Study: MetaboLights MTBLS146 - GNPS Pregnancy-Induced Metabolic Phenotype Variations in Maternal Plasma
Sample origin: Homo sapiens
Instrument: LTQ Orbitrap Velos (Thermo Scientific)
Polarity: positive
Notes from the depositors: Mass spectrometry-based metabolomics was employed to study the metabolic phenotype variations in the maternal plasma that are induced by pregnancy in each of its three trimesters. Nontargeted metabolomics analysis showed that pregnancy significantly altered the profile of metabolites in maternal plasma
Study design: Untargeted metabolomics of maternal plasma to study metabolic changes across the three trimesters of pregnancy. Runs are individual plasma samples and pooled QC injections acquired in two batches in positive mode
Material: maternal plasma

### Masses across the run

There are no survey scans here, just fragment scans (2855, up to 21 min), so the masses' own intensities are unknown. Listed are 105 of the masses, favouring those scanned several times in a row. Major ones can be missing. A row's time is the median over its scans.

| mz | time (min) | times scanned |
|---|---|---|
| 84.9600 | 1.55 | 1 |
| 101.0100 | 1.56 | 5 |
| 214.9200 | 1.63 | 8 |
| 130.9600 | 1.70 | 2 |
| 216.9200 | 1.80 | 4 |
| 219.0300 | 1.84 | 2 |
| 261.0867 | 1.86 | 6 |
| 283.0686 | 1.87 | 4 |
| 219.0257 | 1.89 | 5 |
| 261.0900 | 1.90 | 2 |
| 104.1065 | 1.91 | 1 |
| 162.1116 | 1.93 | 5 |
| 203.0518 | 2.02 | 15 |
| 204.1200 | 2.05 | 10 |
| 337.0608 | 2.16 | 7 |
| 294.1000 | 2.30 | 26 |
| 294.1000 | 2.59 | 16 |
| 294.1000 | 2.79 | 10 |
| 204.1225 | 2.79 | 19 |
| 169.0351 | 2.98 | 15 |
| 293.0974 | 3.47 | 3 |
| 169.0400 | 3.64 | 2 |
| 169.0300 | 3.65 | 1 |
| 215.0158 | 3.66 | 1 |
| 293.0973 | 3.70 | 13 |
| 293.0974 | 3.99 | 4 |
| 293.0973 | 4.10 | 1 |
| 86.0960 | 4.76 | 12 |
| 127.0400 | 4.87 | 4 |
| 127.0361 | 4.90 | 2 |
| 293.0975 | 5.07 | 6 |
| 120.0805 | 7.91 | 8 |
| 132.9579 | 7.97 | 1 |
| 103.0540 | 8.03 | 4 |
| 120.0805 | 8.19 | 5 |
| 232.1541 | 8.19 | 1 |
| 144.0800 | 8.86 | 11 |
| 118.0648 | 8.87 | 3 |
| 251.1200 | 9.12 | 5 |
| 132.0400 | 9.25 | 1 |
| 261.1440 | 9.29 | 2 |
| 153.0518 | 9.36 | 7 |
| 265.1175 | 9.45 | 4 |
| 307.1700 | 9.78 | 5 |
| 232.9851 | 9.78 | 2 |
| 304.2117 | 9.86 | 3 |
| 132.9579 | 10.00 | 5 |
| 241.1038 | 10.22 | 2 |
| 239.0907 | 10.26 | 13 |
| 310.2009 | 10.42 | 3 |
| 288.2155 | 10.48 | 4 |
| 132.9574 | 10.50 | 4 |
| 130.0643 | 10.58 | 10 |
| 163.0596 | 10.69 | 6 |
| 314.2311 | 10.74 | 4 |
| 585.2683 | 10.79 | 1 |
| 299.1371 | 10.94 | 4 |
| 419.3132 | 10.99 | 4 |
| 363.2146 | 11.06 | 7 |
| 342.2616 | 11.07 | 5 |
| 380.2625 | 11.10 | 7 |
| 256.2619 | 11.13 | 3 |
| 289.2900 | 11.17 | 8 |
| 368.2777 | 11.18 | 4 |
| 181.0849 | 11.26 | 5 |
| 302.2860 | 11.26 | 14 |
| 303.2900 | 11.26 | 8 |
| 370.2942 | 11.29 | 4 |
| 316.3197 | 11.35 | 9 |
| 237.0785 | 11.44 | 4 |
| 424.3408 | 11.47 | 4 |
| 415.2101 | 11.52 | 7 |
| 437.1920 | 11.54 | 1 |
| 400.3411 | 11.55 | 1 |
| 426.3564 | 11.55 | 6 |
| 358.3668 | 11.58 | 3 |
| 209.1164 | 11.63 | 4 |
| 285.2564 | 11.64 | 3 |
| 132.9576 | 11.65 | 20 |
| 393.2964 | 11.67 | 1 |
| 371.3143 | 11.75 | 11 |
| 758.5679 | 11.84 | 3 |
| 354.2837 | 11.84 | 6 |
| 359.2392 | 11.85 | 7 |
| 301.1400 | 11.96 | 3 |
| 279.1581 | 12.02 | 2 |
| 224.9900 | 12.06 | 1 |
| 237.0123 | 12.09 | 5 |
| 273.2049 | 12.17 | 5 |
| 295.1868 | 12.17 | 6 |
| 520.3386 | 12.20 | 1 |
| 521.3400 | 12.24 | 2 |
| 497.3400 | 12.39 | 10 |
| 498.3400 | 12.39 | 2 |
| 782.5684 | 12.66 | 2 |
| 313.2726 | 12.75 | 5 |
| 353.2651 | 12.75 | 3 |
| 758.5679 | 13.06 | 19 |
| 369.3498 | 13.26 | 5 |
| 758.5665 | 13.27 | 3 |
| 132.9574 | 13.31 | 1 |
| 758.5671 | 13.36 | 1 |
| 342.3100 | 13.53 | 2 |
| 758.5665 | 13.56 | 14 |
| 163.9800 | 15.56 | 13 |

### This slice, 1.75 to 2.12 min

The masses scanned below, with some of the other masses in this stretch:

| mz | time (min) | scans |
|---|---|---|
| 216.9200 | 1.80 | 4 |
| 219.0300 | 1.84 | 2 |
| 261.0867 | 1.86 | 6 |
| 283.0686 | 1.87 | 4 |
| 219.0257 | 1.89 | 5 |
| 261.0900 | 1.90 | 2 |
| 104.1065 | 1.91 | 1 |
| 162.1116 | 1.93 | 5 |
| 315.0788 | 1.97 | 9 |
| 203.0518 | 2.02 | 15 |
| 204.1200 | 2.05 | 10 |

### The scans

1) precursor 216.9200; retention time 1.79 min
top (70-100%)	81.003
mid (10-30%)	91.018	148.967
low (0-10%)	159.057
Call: Likely inorganic or metal-containing ion. This scan alone may not settle the call. Estimated probability 0.78.

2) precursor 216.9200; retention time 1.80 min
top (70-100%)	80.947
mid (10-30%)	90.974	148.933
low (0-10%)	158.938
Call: Likely inorganic or metal-containing ion. Estimated probability 0.65.

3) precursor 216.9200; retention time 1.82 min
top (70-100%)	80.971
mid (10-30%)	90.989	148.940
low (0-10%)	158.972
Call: Likely inorganic or metal-containing ion. Estimated probability 0.80.

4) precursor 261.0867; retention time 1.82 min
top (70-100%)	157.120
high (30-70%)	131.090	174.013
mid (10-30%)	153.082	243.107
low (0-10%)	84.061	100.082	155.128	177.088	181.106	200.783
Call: Ion formula C8H18N2NaO4S+; adduct and structure open. This scan alone may not settle the call.

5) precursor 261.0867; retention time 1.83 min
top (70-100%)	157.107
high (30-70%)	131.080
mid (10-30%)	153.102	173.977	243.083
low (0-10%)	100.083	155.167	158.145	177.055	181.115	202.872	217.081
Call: Ion formula C8H18N2NaO4S+; adduct and structure open. This scan alone may not settle the call.

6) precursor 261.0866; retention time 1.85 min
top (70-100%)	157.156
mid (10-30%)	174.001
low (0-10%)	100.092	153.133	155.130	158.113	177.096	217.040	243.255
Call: Ion formula C8H18N2NaO4S+; adduct and structure open. This scan alone may not settle the call. Much of the strong signal is not assigned to this ion.

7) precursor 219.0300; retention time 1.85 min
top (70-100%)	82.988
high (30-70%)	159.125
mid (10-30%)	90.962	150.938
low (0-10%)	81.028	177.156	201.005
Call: Likely inorganic or metal-containing ion. This scan alone may not settle the call. Estimated probability 0.78.

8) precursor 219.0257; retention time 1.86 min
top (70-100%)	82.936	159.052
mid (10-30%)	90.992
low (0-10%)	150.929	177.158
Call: Likely inorganic or metal-containing ion. This scan alone may not settle the call. Estimated probability 0.78.

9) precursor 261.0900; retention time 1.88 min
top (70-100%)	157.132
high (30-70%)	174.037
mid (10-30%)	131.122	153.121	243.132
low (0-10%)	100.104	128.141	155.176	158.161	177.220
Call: Best ion formula, uncertain: C8H18N2NaO4S+. This scan alone may not settle the call.

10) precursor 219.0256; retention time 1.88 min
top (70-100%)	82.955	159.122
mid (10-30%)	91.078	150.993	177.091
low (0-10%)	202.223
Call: Likely inorganic or metal-containing ion. This scan alone may not settle the call. Estimated probability 0.78.

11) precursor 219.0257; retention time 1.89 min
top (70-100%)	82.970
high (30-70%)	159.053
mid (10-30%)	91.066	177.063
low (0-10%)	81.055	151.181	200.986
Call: Likely inorganic or metal-containing ion. This scan alone may not settle the call. Estimated probability 0.78.

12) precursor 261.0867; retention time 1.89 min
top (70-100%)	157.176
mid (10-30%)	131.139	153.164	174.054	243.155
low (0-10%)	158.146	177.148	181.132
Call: Ion formula C8H18N2NaO4S+; adduct and structure open. This scan alone may not settle the call. Much of the strong signal is not assigned to this ion.

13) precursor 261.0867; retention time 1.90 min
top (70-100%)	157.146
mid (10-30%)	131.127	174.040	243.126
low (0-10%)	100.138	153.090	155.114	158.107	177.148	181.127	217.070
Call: Ion formula C8H18N2NaO4S+; adduct and structure open. This scan alone may not settle the call. Much of the strong signal is not assigned to this ion.

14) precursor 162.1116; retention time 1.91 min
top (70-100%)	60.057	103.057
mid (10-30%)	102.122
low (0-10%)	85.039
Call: Best ion formula, uncertain: C7H16NO3+. This scan alone may not settle the call. Much of the strong signal is not assigned to this ion.

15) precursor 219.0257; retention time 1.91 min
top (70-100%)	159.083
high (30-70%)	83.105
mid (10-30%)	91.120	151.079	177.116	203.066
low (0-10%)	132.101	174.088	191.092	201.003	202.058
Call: Likely inorganic or metal-containing ion. This scan alone may not settle the call. Estimated probability 0.78.

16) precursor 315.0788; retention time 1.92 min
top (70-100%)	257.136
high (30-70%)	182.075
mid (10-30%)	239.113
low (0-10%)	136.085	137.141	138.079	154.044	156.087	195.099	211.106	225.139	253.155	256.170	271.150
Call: Best ion formula, uncertain: C10H16N2NaO8+. This scan alone may not settle the call. Much of the strong signal is not assigned to this ion.

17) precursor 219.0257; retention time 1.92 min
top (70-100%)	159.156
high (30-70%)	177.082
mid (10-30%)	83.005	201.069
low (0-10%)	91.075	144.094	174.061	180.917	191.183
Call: Likely inorganic or metal-containing ion. This scan alone may not settle the call. Estimated probability 0.77.

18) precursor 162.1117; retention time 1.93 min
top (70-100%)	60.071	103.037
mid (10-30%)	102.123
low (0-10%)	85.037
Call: Best ion formula, uncertain: C7H16NO3+. This scan alone may not settle the call. Much of the strong signal is not assigned to this ion.

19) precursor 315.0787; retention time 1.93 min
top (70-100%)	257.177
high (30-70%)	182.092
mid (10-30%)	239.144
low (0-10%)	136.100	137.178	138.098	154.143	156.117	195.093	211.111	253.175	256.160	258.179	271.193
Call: Best ion formula, uncertain: C10H16N2NaO8+. This scan alone may not settle the call. Much of the strong signal is not assigned to this ion.

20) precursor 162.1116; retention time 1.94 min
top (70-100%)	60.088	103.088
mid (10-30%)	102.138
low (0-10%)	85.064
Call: Ion formula C7H16NO3+; adduct and structure open. This scan alone may not settle the call. Much of the strong signal is not assigned to this ion.

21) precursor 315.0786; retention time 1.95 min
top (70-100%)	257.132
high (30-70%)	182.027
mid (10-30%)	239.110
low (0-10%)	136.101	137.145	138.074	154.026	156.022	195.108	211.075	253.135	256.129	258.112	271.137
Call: Best ion formula, uncertain: C10H16N2NaO8+. This scan alone may not settle the call. Much of the strong signal is not assigned to this ion.

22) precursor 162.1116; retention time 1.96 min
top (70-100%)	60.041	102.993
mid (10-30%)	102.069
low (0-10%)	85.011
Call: Best ion formula, uncertain: C7H16NO3+. This scan alone may not settle the call. Much of the strong signal is not assigned to this ion.

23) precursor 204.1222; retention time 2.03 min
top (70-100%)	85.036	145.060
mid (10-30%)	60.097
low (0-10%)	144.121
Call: Ion formula C9H18NO4+; adduct and structure open. This scan alone may not settle the call. Much of the strong signal is not assigned to this ion.

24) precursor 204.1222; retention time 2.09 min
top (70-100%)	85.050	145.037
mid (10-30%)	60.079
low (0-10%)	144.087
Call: Best ion formula, uncertain: C9H18NO4+. This scan alone may not settle the call.

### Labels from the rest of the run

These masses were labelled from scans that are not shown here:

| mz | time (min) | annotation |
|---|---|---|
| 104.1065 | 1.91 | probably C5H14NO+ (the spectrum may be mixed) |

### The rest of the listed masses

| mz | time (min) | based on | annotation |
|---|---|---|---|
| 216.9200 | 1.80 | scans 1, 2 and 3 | probably an inorganic or metal-containing ion |
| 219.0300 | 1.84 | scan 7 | probably an inorganic or metal-containing ion |
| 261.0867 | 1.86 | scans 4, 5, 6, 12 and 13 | probably C8H18N2NaO4S+ |
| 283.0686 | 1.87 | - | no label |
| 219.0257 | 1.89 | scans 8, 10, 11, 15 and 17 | probably an inorganic or metal-containing ion |
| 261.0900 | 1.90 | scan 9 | tentatively C8H18N2NaO4S+ |
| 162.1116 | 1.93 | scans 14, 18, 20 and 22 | tentatively C7H16NO3+ (the spectrum may be mixed) |
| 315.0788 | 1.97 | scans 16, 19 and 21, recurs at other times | tentatively C10H16N2NaO8+ (the spectrum may be mixed) (perhaps background, or a peak's tail) |
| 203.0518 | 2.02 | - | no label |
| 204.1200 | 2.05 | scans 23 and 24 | probably C9H18NO4+ (the spectrum may be mixed) |